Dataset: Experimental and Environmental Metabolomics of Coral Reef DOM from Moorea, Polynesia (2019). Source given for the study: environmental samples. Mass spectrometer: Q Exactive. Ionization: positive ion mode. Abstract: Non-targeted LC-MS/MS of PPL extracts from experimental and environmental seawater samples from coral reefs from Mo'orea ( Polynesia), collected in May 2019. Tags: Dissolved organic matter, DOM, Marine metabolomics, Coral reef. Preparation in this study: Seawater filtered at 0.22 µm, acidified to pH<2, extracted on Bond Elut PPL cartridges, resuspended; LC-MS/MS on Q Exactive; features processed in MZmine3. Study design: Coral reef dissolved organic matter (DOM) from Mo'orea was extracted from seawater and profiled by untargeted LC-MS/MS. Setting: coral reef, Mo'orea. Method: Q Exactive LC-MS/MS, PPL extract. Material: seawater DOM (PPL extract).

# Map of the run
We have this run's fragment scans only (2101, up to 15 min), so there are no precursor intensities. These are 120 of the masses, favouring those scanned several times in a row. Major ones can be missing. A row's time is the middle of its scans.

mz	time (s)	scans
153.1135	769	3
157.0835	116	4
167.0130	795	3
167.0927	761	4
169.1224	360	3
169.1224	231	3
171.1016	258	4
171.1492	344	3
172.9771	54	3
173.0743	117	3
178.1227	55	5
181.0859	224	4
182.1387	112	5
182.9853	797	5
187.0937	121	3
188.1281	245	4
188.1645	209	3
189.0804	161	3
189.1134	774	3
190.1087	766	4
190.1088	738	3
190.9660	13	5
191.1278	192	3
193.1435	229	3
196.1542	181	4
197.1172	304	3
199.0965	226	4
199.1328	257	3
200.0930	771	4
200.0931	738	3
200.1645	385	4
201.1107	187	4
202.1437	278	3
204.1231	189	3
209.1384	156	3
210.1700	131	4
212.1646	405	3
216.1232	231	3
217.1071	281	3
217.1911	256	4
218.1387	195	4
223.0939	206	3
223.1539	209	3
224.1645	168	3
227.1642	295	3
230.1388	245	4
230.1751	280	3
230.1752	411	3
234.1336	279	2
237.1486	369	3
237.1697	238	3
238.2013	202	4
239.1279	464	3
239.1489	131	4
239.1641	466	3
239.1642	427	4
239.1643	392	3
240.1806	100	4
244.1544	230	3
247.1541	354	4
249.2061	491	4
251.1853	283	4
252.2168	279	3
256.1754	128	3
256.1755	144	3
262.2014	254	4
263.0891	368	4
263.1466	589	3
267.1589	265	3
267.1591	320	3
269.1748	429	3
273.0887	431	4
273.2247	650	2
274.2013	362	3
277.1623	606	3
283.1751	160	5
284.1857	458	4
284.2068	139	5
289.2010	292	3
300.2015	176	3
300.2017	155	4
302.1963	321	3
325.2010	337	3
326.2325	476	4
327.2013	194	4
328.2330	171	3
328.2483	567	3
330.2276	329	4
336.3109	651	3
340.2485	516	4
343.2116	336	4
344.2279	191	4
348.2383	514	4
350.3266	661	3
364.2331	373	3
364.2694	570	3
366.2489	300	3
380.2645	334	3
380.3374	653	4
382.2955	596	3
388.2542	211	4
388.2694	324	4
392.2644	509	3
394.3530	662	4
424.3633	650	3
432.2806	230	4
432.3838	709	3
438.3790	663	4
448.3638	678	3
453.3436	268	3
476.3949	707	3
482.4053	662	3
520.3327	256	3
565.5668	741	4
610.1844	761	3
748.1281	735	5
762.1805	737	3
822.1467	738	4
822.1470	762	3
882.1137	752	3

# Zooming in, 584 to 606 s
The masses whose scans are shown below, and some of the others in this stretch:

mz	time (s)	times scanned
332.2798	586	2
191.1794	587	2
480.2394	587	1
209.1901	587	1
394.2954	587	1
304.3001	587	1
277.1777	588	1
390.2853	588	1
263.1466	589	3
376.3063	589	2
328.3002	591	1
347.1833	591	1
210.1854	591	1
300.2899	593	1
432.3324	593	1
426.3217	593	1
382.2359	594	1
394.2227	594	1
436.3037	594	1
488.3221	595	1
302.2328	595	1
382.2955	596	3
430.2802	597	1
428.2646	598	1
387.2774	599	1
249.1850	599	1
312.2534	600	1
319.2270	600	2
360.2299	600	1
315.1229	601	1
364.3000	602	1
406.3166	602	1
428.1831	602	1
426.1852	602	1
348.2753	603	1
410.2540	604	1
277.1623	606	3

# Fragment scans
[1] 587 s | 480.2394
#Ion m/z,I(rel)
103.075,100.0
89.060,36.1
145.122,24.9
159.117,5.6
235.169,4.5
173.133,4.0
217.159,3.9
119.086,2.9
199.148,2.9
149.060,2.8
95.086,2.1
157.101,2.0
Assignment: By mass alone: 159.117 C12H15+, 145.122 C8H17O2+, 103.075 C5H11O2+, 89.060 C4H9O2+. Candidate ion formulas, none certain: C28H34NO6+, score 0.15. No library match.

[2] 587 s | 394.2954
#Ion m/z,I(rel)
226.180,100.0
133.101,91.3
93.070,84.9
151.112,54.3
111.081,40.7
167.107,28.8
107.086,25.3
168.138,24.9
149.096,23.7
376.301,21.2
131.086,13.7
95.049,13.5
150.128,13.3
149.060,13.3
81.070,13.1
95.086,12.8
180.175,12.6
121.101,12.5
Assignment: Ion formula C23H40NO4+; adduct and structure open. Estimated probability 0.97. Class: Fatty Acyls.
Annotated peaks:
  226.180: C13H24NO2+
  180.175: C12H22N+
  168.138: C10H18NO+
  167.107: C10H15O2+
  151.112: C10H15O+
  150.128: C10H16N+
  149.096: C10H13O+
  149.060: C9H9O2+
  133.101: C10H13+
  131.086: C10H11+
  111.081: C7H11O+
  107.086: C8H11+
  95.086: C7H11+
  95.049: C6H7O+
  93.070: C7H9+
  81.070: C6H9+

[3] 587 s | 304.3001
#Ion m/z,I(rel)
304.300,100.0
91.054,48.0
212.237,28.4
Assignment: [M]+ of C21H38N: Benzododecinium, CCCCCCCCCCCC[N+](C)(C)Cc1ccccc1, or an isomer much like it. Estimated probability 0.97. Class: Benzene and substituted derivatives.
Annotated peaks:
  304.300: C21H38N+ (precursor)
  212.237: C14H30N+ loss of C7H8
  91.054: C7H7+

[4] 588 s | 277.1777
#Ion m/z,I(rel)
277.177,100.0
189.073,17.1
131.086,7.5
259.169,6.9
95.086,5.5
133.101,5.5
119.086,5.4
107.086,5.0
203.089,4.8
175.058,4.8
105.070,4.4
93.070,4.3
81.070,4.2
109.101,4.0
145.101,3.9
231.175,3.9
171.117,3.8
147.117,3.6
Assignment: Ion formula C15H26NaO3+; adduct and structure open. This ion alone may not settle the call. Estimated probability 0.98.
Annotated peaks:
  277.177: C15H26NaO3+ (precursor)
  171.117: C13H15+
  147.117: C11H15+
  145.101: C11H13+
  133.101: C10H13+
  131.086: C10H11+
  119.086: C9H11+
  109.101: C8H13+
  107.086: C8H11+
  105.070: C8H9+
  95.086: C7H11+
  93.070: C7H9+
  81.070: C6H9+

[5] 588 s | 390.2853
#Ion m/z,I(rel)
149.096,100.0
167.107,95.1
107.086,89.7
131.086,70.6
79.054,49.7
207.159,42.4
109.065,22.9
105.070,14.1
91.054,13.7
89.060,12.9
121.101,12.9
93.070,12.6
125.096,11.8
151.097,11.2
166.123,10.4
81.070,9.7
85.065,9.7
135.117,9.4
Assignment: Likely formula C20H36O6 ([M+NH4]+, ion C20H40NO6+). Estimated probability 0.82.
Annotated peaks:
  207.159: C10H23O4+
  167.107: C10H15O2+
  166.123: C10H16NO+
  151.097: C6H15O4+
  149.096: C10H13O+
  135.117: C10H15+
  131.086: C10H11+
  125.096: C8H13O+
  109.065: C7H9O+
  107.086: C8H11+
  105.070: C8H9+
  93.070: C7H9+
  91.054: C7H7+
  89.060: C4H9O2+
  85.065: C5H9O+
  81.070: C6H9+
  79.054: C6H7+

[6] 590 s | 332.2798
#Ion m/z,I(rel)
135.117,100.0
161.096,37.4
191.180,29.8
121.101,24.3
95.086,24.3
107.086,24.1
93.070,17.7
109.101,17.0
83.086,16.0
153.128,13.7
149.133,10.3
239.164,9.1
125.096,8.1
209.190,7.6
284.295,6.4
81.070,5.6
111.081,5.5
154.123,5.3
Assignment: Likely formula C18H34O4 ([M+NH4]+, ion C18H38NO4+). Estimated probability 0.86.
Chance of each structure for C18H34O4 [M+NH4]+:
  CC(C)CC(C)(C#CC(C)(CC(C)C)OCCO)OCCO, p=0.29
  not listed, p=0.71
Annotated peaks:
  161.096: C11H13O+
  154.123: C9H16NO+
  153.128: C10H17O+
  149.133: C11H17+
  135.117: C10H15+
  125.096: C8H13O+
  111.081: C7H11O+
  109.101: C8H13+
  107.086: C8H11+
  95.086: C7H11+
  93.070: C7H9+
  83.086: C6H11+
  81.070: C6H9+

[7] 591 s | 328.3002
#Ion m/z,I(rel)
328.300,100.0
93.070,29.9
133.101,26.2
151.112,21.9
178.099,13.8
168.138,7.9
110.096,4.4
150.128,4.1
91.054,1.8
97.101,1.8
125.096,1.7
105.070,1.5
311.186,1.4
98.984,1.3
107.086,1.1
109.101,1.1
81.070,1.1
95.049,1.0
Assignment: Tentative composition C23H38N+. This ion alone may not settle the call. Estimated probability 0.84.
Annotated peaks:
  328.300: C23H38N+ (precursor)
  150.128: C10H16N+
  133.101: C10H13+
  110.096: C7H12N+
  105.070: C8H9+
  97.101: C7H13+
  93.070: C7H9+
  91.054: C7H7+

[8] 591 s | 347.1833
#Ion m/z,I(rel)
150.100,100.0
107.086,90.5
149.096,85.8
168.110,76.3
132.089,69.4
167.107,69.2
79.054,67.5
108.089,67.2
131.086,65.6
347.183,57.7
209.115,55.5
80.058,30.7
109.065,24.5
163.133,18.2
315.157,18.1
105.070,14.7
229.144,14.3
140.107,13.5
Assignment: Neutral losses: CH4O to 315.157. By mass alone: 167.107 C10H15O2+, 163.133 C8H19O3+, 149.096 C10H13O+, 140.107 C8H14NO+, 131.086 C10H11+, 109.065 C7H9O+, 107.086 C8H11+, 105.070 C8H9+, 79.054 C6H7+. No formula scored well. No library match.

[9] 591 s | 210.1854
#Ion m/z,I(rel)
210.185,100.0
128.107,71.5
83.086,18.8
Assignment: Likely formula C13H23NO ([M+H]+, ion C13H24NO+). Estimated probability 0.97.
Chance of each structure for C13H23NO [M+H]+:
  N,N-dicyclohexylformamide, O=CN(C1CCCCC1)C1CCCCC1, p=0.40
  N-cyclohexylcyclohexanecarboxamide, O=C(NC1CCCCC1)C1CCCCC1, p=0.07
  not listed, p=0.53
Annotated peaks:
  210.185: C13H24NO+ (precursor)
  128.107: C7H14NO+ loss of C6H10
  83.086: C6H11+

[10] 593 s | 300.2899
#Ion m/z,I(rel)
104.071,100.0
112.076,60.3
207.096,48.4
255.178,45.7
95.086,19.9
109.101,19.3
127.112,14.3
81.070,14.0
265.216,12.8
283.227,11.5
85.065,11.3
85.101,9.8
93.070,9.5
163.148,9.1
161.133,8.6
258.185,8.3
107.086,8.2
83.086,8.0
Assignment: By mass alone: 127.112 C8H15O+, 104.071 C4H10NO2+, 95.086 C7H11+, 93.070 C7H9+, 85.101 C6H13+, 85.065 C5H9O+, 83.086 C6H11+, 81.070 C6H9+. No formula scored well. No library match.

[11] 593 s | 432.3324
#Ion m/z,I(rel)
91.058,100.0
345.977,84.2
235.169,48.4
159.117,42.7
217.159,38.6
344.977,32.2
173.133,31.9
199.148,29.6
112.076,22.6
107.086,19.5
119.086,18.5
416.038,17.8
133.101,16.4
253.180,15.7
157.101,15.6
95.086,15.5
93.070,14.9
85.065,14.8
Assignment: By mass alone: 173.133 C13H17+, 159.117 C12H15+, 157.101 C12H13+, 133.101 C10H13+, 119.086 C9H11+, 112.076 C6H10NO+, 107.086 C8H11+, 95.086 C7H11+, 93.070 C7H9+, 85.065 C5H9O+. No formula scored well. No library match.

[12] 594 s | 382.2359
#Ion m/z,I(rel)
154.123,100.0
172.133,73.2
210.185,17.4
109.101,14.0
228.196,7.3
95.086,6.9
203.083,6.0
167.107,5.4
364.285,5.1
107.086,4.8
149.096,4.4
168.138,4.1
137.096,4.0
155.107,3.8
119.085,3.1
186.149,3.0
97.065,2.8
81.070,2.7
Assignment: By mass alone: 172.133 C9H18NO2+, 167.107 C10H15O2+, 154.123 C9H16NO+, 109.101 C8H13+, 95.086 C7H11+. No formula scored well. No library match.

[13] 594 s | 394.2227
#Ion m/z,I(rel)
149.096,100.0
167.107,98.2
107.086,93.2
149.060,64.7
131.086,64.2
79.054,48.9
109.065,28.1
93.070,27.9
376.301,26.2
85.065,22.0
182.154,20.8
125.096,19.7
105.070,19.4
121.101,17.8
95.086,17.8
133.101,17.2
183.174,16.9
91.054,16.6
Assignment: Tentative composition C21H32NO6+. Estimated probability 0.84.
Annotated peaks:
  183.174: C12H23O+
  182.154: C11H20NO+
  167.107: C10H15O2+
  149.096: C10H13O+
  149.060: C9H9O2+
  133.101: C10H13+
  131.086: C10H11+
  125.096: C8H13O+
  109.065: C7H9O+
  107.086: C8H11+
  105.070: C8H9+
  95.086: C7H11+
  93.070: C7H9+
  91.054: C7H7+
  85.065: C5H9O+
  79.054: C6H7+

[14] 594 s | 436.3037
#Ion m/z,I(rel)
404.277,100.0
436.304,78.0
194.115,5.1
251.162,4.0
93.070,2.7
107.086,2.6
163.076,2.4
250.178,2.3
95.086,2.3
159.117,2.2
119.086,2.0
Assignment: Tentative composition C23H43NNaO5+. Estimated probability 0.71.
Annotated peaks:
  436.304: C23H43NNaO5+ (precursor)
  404.277: C22H39NNaO4+ loss of CH4O
  194.115: C9H17NNaO2+

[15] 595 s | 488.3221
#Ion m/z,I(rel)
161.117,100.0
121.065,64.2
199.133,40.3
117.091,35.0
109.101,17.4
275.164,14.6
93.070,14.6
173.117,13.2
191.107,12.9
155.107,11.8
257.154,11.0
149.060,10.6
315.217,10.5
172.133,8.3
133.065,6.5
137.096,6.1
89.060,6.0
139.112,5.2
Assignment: Likely formula C25H42O8 ([M+NH4]+, ion C25H46NO8+). A better scan would help confirm this. Estimated probability 0.90.
Annotated peaks:
  315.217: C17H31O5+
  257.154: C17H21O2+
  199.133: C11H19O3+
  191.107: C12H15O2+
  173.117: C9H17O3+
  172.133: C9H18NO2+
  161.117: C8H17O3+
  155.107: C9H15O2+
  149.060: C9H9O2+
  139.112: C9H15O+
  137.096: C9H13O+
  133.065: C9H9O+
  121.065: C8H9O+
  117.091: C6H13O2+
  109.101: C8H13+
  93.070: C7H9+
  89.060: C4H9O2+

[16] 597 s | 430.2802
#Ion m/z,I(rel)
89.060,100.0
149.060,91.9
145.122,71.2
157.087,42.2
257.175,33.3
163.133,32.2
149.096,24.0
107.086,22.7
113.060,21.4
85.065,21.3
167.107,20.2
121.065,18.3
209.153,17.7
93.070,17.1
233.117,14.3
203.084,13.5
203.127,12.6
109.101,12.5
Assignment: Likely formula C22H36O7 ([M+NH4]+, ion C22H40NO7+). Estimated probability 0.76.
Annotated peaks:
  257.175: C14H25O4+
  233.117: C14H17O3+
  209.153: C13H21O2+
  203.127: C10H19O4+
  167.107: C10H15O2+
  163.133: C8H19O3+
  157.087: C8H13O3+
  149.096: C10H13O+
  149.060: C9H9O2+
  145.122: C8H17O2+
  121.065: C8H9O+
  113.060: C6H9O2+
  109.101: C8H13+
  107.086: C8H11+
  93.070: C7H9+
  89.060: C4H9O2+
  85.065: C5H9O+

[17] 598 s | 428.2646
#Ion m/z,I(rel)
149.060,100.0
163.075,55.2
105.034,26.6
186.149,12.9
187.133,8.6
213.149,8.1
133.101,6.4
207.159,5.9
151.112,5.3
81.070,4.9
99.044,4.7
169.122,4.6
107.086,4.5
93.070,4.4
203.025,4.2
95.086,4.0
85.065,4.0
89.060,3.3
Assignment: Likely formula C22H34O7 ([M+NH4]+, ion C22H38NO7+). Estimated probability 0.84.
Annotated peaks:
  213.149: C12H21O3+
  207.159: C10H23O4+
  187.133: C10H19O3+
  186.149: C10H20NO2+
  169.122: C10H17O2+
  163.075: C10H11O2+
  151.112: C10H15O+
  149.060: C9H9O2+
  133.101: C10H13+
  107.086: C8H11+
  105.034: C7H5O+
  99.044: C5H7O2+
  93.070: C7H9+
  81.070: C6H9+

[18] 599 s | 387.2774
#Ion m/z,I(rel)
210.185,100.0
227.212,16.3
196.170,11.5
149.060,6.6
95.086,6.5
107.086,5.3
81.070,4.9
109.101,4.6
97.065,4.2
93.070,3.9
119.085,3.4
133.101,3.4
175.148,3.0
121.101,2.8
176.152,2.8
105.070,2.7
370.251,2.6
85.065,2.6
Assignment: By mass alone: 107.086 C8H11+, 95.086 C7H11+. Candidate ion formulas, none certain: C21H40ClN2O2+, score 0.12. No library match.

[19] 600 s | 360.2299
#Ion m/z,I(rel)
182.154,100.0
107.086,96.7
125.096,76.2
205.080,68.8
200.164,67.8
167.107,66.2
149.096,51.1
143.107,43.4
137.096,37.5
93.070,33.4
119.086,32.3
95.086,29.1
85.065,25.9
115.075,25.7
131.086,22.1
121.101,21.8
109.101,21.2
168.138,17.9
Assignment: By mass alone: 168.138 C10H18NO+, 167.107 C10H15O2+, 149.096 C10H13O+, 143.107 C8H15O2+, 137.096 C9H13O+, 131.086 C10H11+, 125.096 C8H13O+, 119.086 C9H11+, 115.075 C6H11O2+, 109.101 C8H13+, 107.086 C8H11+, 95.086 C7H11+, 93.070 C7H9+, 85.065 C5H9O+. Candidate ion formulas, none certain: C18H35NO4P+, score 0.14. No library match.

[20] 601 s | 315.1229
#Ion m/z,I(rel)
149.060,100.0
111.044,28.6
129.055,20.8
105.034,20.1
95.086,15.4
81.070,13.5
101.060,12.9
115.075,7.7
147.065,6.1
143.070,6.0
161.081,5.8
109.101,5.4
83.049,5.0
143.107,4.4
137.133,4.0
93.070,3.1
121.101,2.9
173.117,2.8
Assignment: Likely formula C18H18O5 ([M+H]+, ion C18H19O5+). Estimated probability 0.83.
Chance of each structure for C18H18O5 [M+H]+:
  Diethylene glycol dibenzoate, O=C(OCCOCCOC(=O)c1ccccc1)c1ccccc1, p=0.21
  not listed, p=0.79
Annotated peaks:
  161.081: C7H13O4+
  149.060: C9H9O2+
  147.065: C6H11O4+
  143.070: C7H11O3+
  129.055: C6H9O3+
  115.075: C6H11O2+
  111.044: C6H7O2+
  109.101: C8H13+
  105.034: C7H5O+
  101.060: C5H9O2+
  95.086: C7H11+
  83.049: C5H7O+
  81.070: C6H9+

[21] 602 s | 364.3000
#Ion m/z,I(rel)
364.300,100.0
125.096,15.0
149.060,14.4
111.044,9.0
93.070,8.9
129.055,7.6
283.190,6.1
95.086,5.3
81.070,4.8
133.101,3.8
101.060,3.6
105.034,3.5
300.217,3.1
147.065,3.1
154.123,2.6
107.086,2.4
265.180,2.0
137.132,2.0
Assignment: By mass alone: 154.123 C9H16NO+, 147.065 C6H11O4+, 137.132 C10H17+, 133.101 C10H13+, 129.055 C6H9O3+, 125.096 C8H13O+, 111.044 C6H7O2+, 107.086 C8H11+, 101.060 C5H9O2+, 95.086 C7H11+, 93.070 C7H9+, 81.070 C6H9+. No formula scored well. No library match.

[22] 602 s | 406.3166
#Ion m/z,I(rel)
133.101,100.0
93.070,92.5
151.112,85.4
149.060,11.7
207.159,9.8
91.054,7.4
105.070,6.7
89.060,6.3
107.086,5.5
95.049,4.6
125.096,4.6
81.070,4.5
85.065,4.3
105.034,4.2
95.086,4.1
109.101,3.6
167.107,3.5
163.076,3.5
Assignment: Tentative composition C21H44NO6+. This ion alone may not settle the call. Estimated probability 0.72.
Annotated peaks:
  207.159: C10H23O4+
  151.112: C10H15O+
  149.060: C9H9O2+
  133.101: C10H13+
  125.096: C8H13O+
  107.086: C8H11+
  105.070: C8H9+
  105.034: C7H5O+
  95.086: C7H11+
  95.049: C6H7O+
  93.070: C7H9+
  91.054: C7H7+
  85.065: C5H9O+
  81.070: C6H9+

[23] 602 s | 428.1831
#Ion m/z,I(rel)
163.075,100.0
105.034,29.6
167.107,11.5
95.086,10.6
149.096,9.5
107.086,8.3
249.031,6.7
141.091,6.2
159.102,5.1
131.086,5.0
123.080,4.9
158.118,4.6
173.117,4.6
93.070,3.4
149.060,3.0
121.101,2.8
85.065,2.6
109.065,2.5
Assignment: By mass alone: 167.107 C10H15O2+, 159.102 C8H15O3+, 149.096 C10H13O+, 141.091 C8H13O2+, 107.086 C8H11+, 95.086 C7H11+. Candidate ion formulas, none certain: C20H31NO7P+, score 0.38. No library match.

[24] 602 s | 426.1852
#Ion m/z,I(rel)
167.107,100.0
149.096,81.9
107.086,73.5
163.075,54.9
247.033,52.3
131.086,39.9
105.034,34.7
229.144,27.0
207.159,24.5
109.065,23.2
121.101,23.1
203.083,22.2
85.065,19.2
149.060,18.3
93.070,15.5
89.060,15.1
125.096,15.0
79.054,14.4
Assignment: Likely formula C18H33BrO5 ([M+NH4]+, ion C18H37BrNO5+). Estimated probability 0.72.
Annotated peaks:
  229.144: C12H21O4+
  207.159: C10H23O4+
  167.107: C10H15O2+
  163.075: C10H11O2+
  149.096: C10H13O+
  149.060: C9H9O2+
  131.086: C10H11+
  125.096: C8H13O+
  109.065: C7H9O+
  107.086: C8H11+
  105.034: C7H5O+
  93.070: C7H9+
  85.065: C5H9O+
  79.054: C6H7+

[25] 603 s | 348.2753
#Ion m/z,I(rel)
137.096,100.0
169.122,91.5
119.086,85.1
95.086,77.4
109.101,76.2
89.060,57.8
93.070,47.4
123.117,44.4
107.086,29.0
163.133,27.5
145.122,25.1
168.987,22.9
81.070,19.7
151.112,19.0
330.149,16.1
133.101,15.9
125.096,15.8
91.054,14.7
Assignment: By mass alone: 163.133 C8H19O3+, 145.122 C8H17O2+, 137.096 C9H13O+, 133.101 C10H13+, 125.096 C8H13O+, 123.117 C9H15+, 119.086 C9H11+, 109.101 C8H13+, 107.086 C8H11+, 95.086 C7H11+, 93.070 C7H9+, 91.054 C7H7+, 89.060 C4H9O2+, 81.070 C6H9+. Candidate ion formulas, none certain: C18H38NO5+, score 0.28. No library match.

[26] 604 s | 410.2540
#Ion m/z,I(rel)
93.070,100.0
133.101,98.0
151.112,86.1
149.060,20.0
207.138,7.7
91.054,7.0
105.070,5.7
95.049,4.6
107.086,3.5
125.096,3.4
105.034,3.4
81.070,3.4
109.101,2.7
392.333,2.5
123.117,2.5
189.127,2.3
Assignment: Likely formula C22H32O6 ([M+NH4]+, ion C22H36NO6+). Estimated probability 0.87.
Annotated peaks:
  207.138: C13H19O2+
  151.112: C10H15O+
  149.060: C9H9O2+
  133.101: C10H13+
  105.070: C8H9+
  95.049: C6H7O+
  93.070: C7H9+
  91.054: C7H7+

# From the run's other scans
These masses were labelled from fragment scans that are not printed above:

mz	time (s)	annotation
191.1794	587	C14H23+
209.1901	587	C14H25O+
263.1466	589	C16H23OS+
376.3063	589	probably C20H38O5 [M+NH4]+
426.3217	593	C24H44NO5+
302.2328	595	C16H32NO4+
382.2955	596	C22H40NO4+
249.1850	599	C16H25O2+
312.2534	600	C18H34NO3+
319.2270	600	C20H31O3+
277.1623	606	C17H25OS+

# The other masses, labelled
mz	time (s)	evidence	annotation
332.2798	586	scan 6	probably C18H34O4 [M+NH4]+
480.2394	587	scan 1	unassigned
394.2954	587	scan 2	C23H40NO4+
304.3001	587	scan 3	Benzododecinium or an isomer, C21H38N [M]+, usually a lab contaminant
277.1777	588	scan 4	probably C15H26NaO3+
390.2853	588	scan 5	probably C20H36O6 [M+NH4]+
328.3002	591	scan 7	tentatively C23H38N+
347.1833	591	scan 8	unassigned
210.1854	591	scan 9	probably C13H23NO [M+H]+
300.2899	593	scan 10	unassigned
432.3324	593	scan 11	unassigned
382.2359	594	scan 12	unassigned
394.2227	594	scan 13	tentatively C21H32NO6+
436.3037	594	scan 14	tentatively C23H43NNaO5+
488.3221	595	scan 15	probably C25H42O8 [M+NH4]+
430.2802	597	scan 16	probably C22H36O7 [M+NH4]+
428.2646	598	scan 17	probably C22H34O7 [M+NH4]+
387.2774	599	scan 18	unassigned
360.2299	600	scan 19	unassigned
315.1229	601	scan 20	probably C18H18O5 [M+H]+
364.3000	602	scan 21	unassigned
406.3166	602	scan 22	tentatively C21H44NO6+
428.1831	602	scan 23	unassigned
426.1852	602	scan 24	probably C18H33BrO5 [M+NH4]+
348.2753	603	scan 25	unassigned
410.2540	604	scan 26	probably C22H32O6 [M+NH4]+